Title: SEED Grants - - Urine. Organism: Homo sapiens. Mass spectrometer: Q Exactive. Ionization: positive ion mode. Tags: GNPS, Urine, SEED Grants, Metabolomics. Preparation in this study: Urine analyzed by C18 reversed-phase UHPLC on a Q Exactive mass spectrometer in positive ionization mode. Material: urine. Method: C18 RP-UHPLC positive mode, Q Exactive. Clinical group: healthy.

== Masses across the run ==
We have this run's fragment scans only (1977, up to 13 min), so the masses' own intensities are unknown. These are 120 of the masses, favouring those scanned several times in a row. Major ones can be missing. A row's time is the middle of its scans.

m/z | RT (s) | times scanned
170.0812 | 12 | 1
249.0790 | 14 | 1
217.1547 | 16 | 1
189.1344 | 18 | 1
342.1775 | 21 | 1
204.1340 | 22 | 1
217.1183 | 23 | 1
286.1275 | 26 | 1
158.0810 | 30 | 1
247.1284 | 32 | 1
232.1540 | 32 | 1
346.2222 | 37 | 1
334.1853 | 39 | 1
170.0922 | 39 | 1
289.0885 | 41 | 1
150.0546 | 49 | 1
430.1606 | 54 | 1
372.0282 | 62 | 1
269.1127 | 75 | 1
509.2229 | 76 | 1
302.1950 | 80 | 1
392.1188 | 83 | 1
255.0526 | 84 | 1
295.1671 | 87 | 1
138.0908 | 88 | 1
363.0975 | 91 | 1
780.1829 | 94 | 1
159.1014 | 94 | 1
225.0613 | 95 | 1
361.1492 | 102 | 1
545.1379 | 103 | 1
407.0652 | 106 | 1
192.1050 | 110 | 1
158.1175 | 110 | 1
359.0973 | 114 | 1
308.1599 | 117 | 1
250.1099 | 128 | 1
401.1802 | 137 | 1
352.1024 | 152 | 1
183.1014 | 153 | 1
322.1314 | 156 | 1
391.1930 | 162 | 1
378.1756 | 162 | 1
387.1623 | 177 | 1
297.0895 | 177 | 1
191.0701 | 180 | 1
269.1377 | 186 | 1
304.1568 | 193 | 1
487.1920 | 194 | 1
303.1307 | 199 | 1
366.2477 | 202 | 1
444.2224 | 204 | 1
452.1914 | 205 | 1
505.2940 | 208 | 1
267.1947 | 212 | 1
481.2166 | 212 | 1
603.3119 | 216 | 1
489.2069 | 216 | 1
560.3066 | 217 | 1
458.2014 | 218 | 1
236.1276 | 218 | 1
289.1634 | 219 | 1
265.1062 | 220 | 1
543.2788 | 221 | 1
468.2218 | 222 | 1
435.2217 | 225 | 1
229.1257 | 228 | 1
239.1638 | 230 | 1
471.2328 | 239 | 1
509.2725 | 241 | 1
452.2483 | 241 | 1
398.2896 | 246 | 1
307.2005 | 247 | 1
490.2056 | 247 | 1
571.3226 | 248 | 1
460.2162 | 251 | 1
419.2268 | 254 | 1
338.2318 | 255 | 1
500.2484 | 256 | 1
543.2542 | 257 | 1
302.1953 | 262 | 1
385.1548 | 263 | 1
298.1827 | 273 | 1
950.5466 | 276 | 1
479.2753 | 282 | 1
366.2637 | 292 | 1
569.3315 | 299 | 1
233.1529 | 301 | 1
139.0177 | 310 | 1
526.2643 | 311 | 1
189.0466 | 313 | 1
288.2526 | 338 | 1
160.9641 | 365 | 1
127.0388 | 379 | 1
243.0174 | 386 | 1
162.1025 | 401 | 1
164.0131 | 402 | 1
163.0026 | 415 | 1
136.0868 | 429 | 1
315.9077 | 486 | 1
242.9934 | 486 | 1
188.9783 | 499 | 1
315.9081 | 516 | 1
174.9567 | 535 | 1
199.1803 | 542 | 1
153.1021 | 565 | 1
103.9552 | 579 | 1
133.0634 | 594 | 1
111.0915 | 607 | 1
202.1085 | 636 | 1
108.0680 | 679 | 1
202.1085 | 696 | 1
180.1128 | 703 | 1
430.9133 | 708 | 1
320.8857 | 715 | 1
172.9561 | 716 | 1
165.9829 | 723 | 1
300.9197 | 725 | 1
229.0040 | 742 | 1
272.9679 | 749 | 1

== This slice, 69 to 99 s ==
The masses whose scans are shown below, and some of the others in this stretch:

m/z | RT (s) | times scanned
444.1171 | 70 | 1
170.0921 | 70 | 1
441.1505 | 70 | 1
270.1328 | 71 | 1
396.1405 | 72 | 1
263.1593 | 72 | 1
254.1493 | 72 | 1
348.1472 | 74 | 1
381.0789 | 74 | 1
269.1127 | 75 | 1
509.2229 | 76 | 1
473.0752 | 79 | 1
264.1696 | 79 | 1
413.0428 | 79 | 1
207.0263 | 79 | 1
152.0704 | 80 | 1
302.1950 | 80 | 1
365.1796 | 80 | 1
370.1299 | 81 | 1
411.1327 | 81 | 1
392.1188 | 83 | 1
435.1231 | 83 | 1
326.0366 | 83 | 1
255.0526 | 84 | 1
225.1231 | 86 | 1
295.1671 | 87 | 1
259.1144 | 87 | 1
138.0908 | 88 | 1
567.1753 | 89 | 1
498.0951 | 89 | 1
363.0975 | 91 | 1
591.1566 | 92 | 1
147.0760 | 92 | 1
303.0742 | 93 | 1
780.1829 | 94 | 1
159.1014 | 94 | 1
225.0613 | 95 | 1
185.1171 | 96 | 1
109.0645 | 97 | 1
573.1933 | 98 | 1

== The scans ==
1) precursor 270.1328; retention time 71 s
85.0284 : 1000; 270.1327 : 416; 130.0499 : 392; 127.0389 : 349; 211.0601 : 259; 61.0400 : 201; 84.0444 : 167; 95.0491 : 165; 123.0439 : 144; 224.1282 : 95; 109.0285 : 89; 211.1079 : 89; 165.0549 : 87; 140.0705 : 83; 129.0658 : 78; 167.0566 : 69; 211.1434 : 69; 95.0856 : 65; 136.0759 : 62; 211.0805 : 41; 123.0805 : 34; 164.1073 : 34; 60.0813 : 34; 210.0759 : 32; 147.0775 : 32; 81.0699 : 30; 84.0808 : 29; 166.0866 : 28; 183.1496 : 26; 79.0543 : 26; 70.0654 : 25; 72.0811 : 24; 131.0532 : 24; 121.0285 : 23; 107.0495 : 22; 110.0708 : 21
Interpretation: Ion C13H20NO5+, likely [M+H]+ of C13H19NO5; structure open.
Fragment ions: m/z 84.0444 C4H6NO+ (C9H14O4 lost); m/z 85.0284 C4H5O2+ (C9H15NO3 lost); m/z 95.0491 C6H7O+ (C7H13NO4 lost); m/z 95.0856 C7H11+ (C6H9NO5 lost); m/z 109.0285 C6H5O2+ (C7H15NO3 lost); m/z 123.0439 C7H7O2+ (C6H13NO3 lost); m/z 127.0389 C6H7O3+ (C7H13NO2 lost); m/z 130.0499 C5H8NO3+ (C8H12O2 lost); m/z 136.0759 C8H10NO+ (C5H10O4 lost); m/z 140.0705 C7H10NO2+ (C6H10O3 lost); m/z 165.0549 C9H9O3+ (C4H11NO2 lost); m/z 211.0601 C10H11O5+ (C3H9N lost); m/z 224.1282 C12H18NO3+ (CH2O2 lost); m/z 270.1327 C13H20NO5+ (precursor)

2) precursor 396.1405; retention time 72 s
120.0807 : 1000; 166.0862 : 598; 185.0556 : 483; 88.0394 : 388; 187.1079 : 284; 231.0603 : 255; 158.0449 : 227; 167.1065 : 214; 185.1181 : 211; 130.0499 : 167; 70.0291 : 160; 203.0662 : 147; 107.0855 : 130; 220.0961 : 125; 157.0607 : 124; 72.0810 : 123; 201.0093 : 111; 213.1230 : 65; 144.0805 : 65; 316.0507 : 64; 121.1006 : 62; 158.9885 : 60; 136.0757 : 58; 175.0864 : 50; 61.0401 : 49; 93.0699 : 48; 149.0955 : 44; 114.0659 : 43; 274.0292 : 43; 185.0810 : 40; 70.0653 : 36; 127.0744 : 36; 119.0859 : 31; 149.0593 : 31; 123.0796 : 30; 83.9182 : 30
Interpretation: Ion C17H22N3O8+, likely [M+H]+ of C17H21N3O8; structure open.
Structure candidates for C17H21N3O8 [M+H]+, most likely first: 49% Asp-Asp-Phe, NC(CC(=O)O)C(=O)NC(CC(=O)O)C(=O)NC(Cc1ccccc1)C(=O)O; 51% other
Fragment ions: m/z 70.0291 C3H4NO+; m/z 72.0810 C4H10N+; m/z 88.0394 C3H6NO2+; m/z 93.0699 C7H9+; m/z 107.0855 C8H11+; m/z 114.0659 C4H8N3O+; m/z 120.0807 C8H10N+; m/z 121.1006 C9H13+; m/z 130.0499 C5H8NO3+; m/z 136.0757 C8H10NO+; m/z 144.0805 C10H10N+; m/z 149.0955 C10H13O+; m/z 157.0607 C6H9N2O3+; m/z 158.0449 C6H8NO4+; m/z 166.0862 C9H12NO2+; m/z 167.1065 C10H15O2+; m/z 175.0864 C10H11N2O+; m/z 185.0556 C7H9N2O4+; m/z 185.0810 C9H13O4+; m/z 185.1181 C10H17O3+; m/z 187.1079 C8H15N2O3+; m/z 203.0662 C7H11N2O5+ (C10H11NO3 lost); m/z 213.1230 C10H17N2O3+ (C7H5NO5 lost); m/z 220.0961 C12H14NO3+ (C5H8N2O5 lost); m/z 231.0603 C8H11N2O6+ (C9H11NO2 lost)

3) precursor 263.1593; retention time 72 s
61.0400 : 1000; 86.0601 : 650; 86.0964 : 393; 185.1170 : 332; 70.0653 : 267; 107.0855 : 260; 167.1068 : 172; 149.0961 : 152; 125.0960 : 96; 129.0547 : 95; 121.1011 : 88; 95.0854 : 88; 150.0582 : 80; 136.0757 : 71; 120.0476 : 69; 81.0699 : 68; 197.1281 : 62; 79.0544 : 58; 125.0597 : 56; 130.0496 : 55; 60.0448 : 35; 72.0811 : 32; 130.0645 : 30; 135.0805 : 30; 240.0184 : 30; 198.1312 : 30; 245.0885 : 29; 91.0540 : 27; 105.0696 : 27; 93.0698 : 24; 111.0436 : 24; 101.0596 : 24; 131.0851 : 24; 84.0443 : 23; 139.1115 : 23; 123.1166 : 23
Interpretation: Tentative composition C11H23N2O5+.
Fragment ions: m/z 70.0653 C4H8N+ (C7H15NO5 lost); m/z 79.0544 C6H7+; m/z 81.0699 C6H9+ (C5H14N2O5 lost); m/z 86.0601 C4H8NO+ (C7H15NO4 lost); m/z 86.0964 C5H12N+ (C6H11NO5 lost); m/z 95.0854 C7H11+ (C4H12N2O5 lost); m/z 107.0855 C8H11+; m/z 121.1011 C9H13+; m/z 125.0597 C7H9O2+; m/z 125.0960 C8H13O+ (C3H10N2O4 lost); m/z 129.0547 C6H9O3+ (C5H14N2O2 lost); m/z 130.0496 C5H8NO3+ (C6H15NO2 lost); m/z 136.0757 C8H10NO+; m/z 149.0961 C10H13O+; m/z 167.1068 C10H15O2+; m/z 185.1170 C10H17O3+ (CH6N2O2 lost); m/z 197.1281 C10H17N2O2+

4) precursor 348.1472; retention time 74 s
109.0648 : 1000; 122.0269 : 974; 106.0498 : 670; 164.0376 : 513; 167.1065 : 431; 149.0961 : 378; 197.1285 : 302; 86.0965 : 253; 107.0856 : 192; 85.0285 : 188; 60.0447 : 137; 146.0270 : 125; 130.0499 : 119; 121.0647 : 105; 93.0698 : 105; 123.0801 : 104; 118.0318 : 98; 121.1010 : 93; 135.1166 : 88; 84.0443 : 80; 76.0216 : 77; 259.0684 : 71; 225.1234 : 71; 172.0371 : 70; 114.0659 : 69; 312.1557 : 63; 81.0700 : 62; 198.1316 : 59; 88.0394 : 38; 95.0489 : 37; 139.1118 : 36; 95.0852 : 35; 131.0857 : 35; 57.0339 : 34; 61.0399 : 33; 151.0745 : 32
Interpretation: Candidate ion formulas, none certain: C15H26NO6S+, score 0.84. Assuming C15H26NO6S+: peaks explained: 167.1065 C10H15O2+, 164.0376 C5H10NO3S+, 149.0961 C10H13O+, 146.0270 C5H8NO2S+, 135.1166 C10H15+, 130.0499 C5H8NO3+, 123.0801 C8H11O+, 122.0269 C3H8NO2S+, 121.1010 C9H13+, 121.0647 C8H9O+, 118.0318 C4H8NOS+, 109.0648 C7H9O+, 107.0856 C8H11+, 106.0498 C3H8NO3+, 93.0698 C7H9+, 86.0965 C5H12N+, 85.0285 C4H5O2+, 84.0443 C4H6NO+, 81.0700 C6H9+, 76.0216 C2H6NS+, 60.0447 C2H6NO+.

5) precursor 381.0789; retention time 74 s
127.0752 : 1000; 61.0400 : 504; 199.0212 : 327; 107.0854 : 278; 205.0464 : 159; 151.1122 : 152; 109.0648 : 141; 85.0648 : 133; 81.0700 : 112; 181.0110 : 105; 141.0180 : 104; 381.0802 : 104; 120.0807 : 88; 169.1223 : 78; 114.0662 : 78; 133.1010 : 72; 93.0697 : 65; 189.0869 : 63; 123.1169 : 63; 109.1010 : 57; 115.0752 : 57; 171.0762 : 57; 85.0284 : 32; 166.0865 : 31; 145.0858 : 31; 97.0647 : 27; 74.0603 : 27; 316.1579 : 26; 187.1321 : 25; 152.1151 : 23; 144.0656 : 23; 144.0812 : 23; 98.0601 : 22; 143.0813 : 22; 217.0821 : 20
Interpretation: Ion C15H18NaO10+, likely [M+Na]+ of C15H18O10; structure open. Another ion of the same compound would help confirm this.
Fragment ions: m/z 81.0700 C6H9+; m/z 85.0648 C5H9O+; m/z 93.0697 C7H9+; m/z 107.0854 C8H11+; m/z 109.0648 C7H9O+; m/z 109.1010 C8H13+; m/z 115.0752 C6H11O2+; m/z 123.1169 C9H15+; m/z 127.0752 C7H11O2+; m/z 133.1010 C10H13+; m/z 141.0180 C6H5O4+; m/z 151.1122 C10H15O+; m/z 181.0110 C6H6NaO5+; m/z 199.0212 C6H8NaO6+ (C9H10O4 lost); m/z 205.0464 C9H10NaO4+ (C6H8O6 lost); m/z 381.0802 C15H18NaO10+ (precursor)

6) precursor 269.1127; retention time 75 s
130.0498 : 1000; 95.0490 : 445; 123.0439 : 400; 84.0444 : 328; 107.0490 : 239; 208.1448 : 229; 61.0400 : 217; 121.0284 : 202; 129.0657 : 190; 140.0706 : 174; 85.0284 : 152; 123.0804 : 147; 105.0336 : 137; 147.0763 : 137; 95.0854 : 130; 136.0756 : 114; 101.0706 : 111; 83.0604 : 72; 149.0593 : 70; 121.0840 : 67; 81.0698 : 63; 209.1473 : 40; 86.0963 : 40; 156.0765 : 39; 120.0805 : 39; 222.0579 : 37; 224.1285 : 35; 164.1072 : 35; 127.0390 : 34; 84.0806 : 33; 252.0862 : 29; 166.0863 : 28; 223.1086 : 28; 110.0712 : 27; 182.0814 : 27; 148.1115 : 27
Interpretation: Ion C12H17N2O5+, likely [M+H]+ of C12H16N2O5; structure open. Likely class: Carboxylic acids and derivatives.
Fragment ions: m/z 81.0698 C6H9+ (C6H8N2O5 lost); m/z 83.0604 C4H7N2+ (C8H10O5 lost); m/z 84.0444 C4H6NO+ (C8H11NO4 lost); m/z 85.0284 C4H5O2+ (C8H12N2O3 lost); m/z 95.0490 C6H7O+ (C6H10N2O4 lost); m/z 95.0854 C7H11+ (C5H6N2O5 lost); m/z 101.0706 C4H9N2O+ (C8H8O4 lost); m/z 105.0336 C7H5O+ (C5H12N2O4 lost); m/z 107.0490 C7H7O+ (C5H10N2O4 lost); m/z 121.0284 C7H5O2+ (C5H12N2O3 lost); m/z 123.0439 C7H7O2+ (C5H10N2O3 lost); m/z 123.0804 C8H11O+ (C4H6N2O4 lost); m/z 129.0657 C5H9N2O2+ (C7H8O3 lost); m/z 130.0498 C5H8NO3+ (C7H9NO2 lost); m/z 136.0756 C8H10NO+ (C4H7NO4 lost); m/z 140.0706 C7H10NO2+ (C5H7NO3 lost); m/z 147.0763 C5H11N2O3+ (C7H6O2 lost); m/z 149.0593 C9H9O2+ (C3H8N2O3 lost)

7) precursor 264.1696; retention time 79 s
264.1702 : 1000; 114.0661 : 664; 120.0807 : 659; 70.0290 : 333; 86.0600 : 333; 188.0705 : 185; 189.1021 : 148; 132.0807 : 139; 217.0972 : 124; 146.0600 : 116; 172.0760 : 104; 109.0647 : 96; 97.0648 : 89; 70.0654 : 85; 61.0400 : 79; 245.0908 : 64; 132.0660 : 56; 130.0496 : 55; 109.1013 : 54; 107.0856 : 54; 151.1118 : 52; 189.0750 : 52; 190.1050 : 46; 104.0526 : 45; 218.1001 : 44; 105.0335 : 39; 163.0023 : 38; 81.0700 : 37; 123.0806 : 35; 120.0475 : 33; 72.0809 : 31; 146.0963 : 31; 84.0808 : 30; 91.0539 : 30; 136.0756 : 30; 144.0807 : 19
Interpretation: Candidate ion formulas, none certain: C14H22N3O2+, score 0.13. Small ions: 151.1118 C10H15O+, 132.0807 C9H10N+, 123.0806 C8H11O+, 120.0807 C8H10N+, 114.0661 C4H8N3O+, 109.1013 C8H13+, 109.0647 C7H9O+, 107.0856 C8H11+, 97.0648 C6H9O+, 86.0600 C4H8NO+, 81.0700 C6H9+, 70.0654 C4H8N+, 70.0290 C3H4NO+. Possible markers: 120.0807 (phenylalanine immonium).

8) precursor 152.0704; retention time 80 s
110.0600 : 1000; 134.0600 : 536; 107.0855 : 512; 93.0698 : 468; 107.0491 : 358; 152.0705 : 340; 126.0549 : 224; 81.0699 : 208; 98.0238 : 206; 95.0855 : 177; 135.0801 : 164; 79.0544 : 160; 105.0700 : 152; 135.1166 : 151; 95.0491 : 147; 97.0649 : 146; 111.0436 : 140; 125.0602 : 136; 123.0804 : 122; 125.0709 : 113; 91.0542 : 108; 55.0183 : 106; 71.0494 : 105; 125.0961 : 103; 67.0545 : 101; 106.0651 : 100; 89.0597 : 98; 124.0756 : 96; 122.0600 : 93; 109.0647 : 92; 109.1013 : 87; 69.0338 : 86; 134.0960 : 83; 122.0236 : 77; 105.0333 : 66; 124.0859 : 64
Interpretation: Composition C8H10NO2+; not identified further.
Fragment ions: m/z 55.0183 C3H3O+ (C5H7NO lost); m/z 67.0545 C5H7+ (C3H3NO2 lost); m/z 69.0338 C4H5O+ (C4H5NO lost); m/z 71.0494 C4H7O+ (C4H3NO lost); m/z 79.0544 C6H7+ (C2H3NO2 lost); m/z 81.0699 C6H9+ (C2HNO2 lost); m/z 91.0542 C7H7+ (CH3NO2 lost); m/z 93.0698 C7H9+ (CHNO2 lost); m/z 95.0491 C6H7O+ (C2H3NO lost); m/z 97.0649 C6H9O+ (C2HNO lost); m/z 98.0238 C4H4NO2+ (C4H6 lost); m/z 105.0333 C7H5O+ (CH5NO lost); m/z 106.0651 C7H8N+ (CH2O2 lost); m/z 107.0491 C7H7O+ (CH3NO lost); m/z 109.0647 C7H9O+ (HNCO lost); m/z 110.0600 C6H8NO+ (C2H2O lost); m/z 111.0436 C6H7O2+ (C2H3N lost); m/z 122.0236 C6H4NO2+ (C2H6 lost); m/z 122.0600 C7H8NO+ (CH2O lost); m/z 124.0756 C7H10NO+ (CO lost); m/z 125.0602 C7H9O2+ (HCN lost); m/z 126.0549 C6H8NO2+ (C2H2 lost); m/z 134.0600 C8H8NO+ (H2O lost); m/z 152.0705 C8H10NO2+ (precursor)

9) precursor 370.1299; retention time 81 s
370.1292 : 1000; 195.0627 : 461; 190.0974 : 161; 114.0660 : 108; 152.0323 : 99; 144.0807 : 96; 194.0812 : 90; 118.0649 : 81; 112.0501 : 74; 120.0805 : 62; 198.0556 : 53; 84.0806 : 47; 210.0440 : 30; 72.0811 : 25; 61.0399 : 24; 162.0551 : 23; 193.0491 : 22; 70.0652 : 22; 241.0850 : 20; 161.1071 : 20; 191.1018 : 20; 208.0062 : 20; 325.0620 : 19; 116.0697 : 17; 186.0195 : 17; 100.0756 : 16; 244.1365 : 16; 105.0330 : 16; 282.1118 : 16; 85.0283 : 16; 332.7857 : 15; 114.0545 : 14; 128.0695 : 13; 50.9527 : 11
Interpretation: Small ions: 144.0807 C10H10N+, 120.0805 C8H10N+, 118.0649 C8H8N+, 114.0660 C4H8N3O+, 112.0501 C4H6N3O+, 84.0806 C5H10N+, 72.0811 C4H10N+.

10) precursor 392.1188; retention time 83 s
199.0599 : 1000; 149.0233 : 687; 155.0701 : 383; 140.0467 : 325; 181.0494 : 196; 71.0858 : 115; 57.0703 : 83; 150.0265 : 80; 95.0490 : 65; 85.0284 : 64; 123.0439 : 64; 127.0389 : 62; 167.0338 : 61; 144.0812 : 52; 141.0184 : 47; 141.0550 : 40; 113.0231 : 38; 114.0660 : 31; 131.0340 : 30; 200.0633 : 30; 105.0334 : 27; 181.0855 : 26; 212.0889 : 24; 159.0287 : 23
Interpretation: The ion is best explained as C15H22NO11+.
Fragment ions: m/z 57.0703 C4H9+; m/z 71.0858 C5H11+; m/z 85.0284 C4H5O2+; m/z 95.0490 C6H7O+; m/z 123.0439 C7H7O2+; m/z 127.0389 C6H7O3+; m/z 140.0467 C7H8O3+•; m/z 141.0184 C6H5O4+; m/z 144.0812 C10H10N+; m/z 149.0233 C8H5O3+; m/z 155.0701 C8H11O3+; m/z 167.0338 C8H7O4+; m/z 181.0494 C9H9O4+; m/z 199.0599 C9H11O5+ (C6H11NO6 lost)

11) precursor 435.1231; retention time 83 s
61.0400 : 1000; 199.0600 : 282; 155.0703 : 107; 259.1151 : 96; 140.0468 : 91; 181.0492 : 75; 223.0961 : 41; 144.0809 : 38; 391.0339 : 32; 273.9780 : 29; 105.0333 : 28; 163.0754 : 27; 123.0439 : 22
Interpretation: Tentatively N6-Threonylcarbamoyladenosine, CC(O)C(NC(=O)Nc1ncnc2c1ncn2C1OC(CO)C(O)C1O)C(=O)O or a related isomer (C15H20N6O8, [M+Na]+). Another ion of the same compound would help confirm this.
Fragment ions: m/z 140.0468 C8H7NNa+; m/z 155.0703 C8H11O3+; m/z 199.0600 C9H11O5+

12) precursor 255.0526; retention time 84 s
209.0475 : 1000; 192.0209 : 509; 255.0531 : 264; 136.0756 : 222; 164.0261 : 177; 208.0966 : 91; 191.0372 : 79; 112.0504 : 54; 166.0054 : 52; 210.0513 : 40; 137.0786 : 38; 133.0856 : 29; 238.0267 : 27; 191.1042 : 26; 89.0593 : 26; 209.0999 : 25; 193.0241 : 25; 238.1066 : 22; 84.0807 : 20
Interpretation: Ion C11H12ClN2O3+, likely [M+H]+ of C11H11ClN2O3; structure open.
Structure candidates for C11H11ClN2O3 [M+H]+, most likely first: 10% NC(CC1C(=O)Nc2cccc(Cl)c21)C(=O)O (in silico); 4% NC(CC1C(=O)Nc2ccc(Cl)cc21)C(=O)O (in silico); 86% other
Fragment ions: m/z 136.0756 C8H10NO+ (C3H2ClNO2 lost); m/z 164.0261 C9H7ClN+ (C2H5NO3 lost); m/z 166.0054 C8H5ClNO+ (C3H7NO2 lost); m/z 191.0372 C10H8ClN2+ (CH2O2 + H2O lost); m/z 192.0209 C10H7ClNO+ (CH5NO2 lost); m/z 209.0475 C10H10ClN2O+ (CH2O2 lost); m/z 255.0531 C11H12ClN2O3+ (precursor)

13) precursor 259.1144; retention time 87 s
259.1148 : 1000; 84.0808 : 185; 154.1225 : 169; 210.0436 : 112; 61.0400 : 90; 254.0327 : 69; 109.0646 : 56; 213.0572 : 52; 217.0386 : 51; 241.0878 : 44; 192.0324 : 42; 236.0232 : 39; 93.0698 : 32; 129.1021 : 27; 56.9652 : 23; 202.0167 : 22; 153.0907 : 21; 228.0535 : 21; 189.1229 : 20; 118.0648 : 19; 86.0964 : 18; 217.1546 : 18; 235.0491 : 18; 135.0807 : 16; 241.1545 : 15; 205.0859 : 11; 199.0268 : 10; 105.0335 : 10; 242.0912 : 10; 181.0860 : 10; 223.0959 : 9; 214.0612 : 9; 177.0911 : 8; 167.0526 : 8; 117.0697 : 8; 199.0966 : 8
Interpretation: Small ions: 135.0807 C9H11O+, 118.0648 C8H8N+, 109.0646 C7H9O+, 93.0698 C7H9+.

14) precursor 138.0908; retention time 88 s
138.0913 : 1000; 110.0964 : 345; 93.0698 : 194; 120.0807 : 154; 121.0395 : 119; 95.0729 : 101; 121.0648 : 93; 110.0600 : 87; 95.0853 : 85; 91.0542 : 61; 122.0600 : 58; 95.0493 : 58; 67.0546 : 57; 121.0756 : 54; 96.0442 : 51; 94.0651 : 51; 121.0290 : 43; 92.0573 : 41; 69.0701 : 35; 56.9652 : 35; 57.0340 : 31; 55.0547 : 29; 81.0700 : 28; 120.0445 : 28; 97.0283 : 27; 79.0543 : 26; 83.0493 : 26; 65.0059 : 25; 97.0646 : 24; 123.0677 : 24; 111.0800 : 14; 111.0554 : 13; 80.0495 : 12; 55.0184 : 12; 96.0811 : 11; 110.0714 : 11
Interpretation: Composition C8H12NO+; not identified further.
Fragment ions: m/z 55.0547 C4H7+ (C4H5NO lost); m/z 57.0340 C3H5O+ (C5H7N lost); m/z 67.0546 C5H7+ (C3H5NO lost); m/z 69.0701 C5H9+ (C3H3NO lost); m/z 79.0543 C6H7+ (C2H5NO lost); m/z 81.0700 C6H9+ (C2H3NO lost); m/z 83.0493 C5H7O+ (C3H5N lost); m/z 91.0542 C7H7+ (CH5NO lost); m/z 93.0698 C7H9+ (CH3NO lost); m/z 94.0651 C6H8N+ (C2H4O lost); m/z 95.0493 C6H7O+ (C2H5N lost); m/z 95.0853 C7H11+ (HNCO lost); m/z 96.0442 C5H6NO+ (C3H6 lost); m/z 97.0646 C6H9O+ (C2H3N lost); m/z 110.0600 C6H8NO+ (C2H4 lost); m/z 110.0964 C7H12N+ (CO lost); m/z 111.0800 C7H11O+ (HCN lost); m/z 120.0807 C8H10N+ (H2O lost); m/z 121.0648 C8H9O+ (NH3 lost); m/z 122.0600 C7H8NO+ (CH4 lost); m/z 138.0913 C8H12NO+ (precursor)

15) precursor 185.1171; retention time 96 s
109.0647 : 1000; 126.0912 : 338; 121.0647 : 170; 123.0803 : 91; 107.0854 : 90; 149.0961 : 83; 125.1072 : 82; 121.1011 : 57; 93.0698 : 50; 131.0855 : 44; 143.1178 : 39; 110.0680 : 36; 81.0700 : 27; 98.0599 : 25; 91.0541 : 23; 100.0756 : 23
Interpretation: Ion C10H17O3+, likely [M+H]+ of C10H16O3; structure open.
Fragment ions: m/z 93.0698 C7H9+ (C3H8O3 lost); m/z 107.0854 C8H11+ (C2H6O3 lost); m/z 109.0647 C7H9O+ (C3H8O2 lost); m/z 121.0647 C8H9O+; m/z 121.1011 C9H13+ (CH2O2 + H2O lost); m/z 123.0803 C8H11O+ (C2H6O2 lost); m/z 131.0855 C10H11+ (3 H2O lost); m/z 149.0961 C10H13O+ (2 H2O lost)

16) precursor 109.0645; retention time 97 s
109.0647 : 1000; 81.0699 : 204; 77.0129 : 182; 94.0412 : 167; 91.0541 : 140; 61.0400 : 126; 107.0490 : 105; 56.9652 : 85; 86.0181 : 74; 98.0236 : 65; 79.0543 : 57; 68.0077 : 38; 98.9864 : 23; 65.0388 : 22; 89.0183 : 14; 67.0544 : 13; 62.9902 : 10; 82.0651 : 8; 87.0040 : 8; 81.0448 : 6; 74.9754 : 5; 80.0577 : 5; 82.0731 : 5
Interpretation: Ion C7H9O+, likely [M+H]+ of C7H8O; structure open.

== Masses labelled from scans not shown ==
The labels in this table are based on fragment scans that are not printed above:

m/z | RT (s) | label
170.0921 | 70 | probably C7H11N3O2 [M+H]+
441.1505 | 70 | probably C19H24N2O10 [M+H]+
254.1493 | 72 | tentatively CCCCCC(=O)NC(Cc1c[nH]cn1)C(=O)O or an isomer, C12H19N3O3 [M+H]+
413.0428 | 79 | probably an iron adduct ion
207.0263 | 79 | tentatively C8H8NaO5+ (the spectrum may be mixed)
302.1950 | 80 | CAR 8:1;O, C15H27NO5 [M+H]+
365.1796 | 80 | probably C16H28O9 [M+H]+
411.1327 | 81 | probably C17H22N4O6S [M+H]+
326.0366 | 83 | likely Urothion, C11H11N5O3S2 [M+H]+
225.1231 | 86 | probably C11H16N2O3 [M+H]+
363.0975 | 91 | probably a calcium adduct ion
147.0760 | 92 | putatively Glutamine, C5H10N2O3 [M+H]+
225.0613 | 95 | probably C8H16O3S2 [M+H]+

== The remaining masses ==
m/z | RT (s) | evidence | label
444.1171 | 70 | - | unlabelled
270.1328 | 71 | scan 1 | probably C13H19NO5 [M+H]+
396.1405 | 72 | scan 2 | probably C17H21N3O8 [M+H]+
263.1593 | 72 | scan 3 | tentatively C11H23N2O5+
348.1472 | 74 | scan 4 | unlabelled
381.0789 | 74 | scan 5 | probably C15H18O10 [M+Na]+
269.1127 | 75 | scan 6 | probably C12H16N2O5 [M+H]+
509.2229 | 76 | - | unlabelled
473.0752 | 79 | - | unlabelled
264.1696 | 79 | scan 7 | unlabelled
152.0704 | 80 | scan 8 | C8H10NO2+
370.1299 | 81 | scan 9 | unlabelled
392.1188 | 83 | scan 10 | C15H22NO11+
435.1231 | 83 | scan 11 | tentatively N6-Threonylcarbamoyladenosine or an isomer, C15H20N6O8 [M+Na]+
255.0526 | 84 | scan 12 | probably C11H11ClN2O3 [M+H]+
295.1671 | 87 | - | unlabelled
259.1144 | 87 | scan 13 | unlabelled
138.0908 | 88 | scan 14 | C8H12NO+
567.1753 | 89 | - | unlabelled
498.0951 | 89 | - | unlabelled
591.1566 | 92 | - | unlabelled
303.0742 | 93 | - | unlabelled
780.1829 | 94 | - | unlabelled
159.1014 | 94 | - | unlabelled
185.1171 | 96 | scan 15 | probably C10H16O3 [M+H]+
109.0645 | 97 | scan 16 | probably C7H8O [M+H]+
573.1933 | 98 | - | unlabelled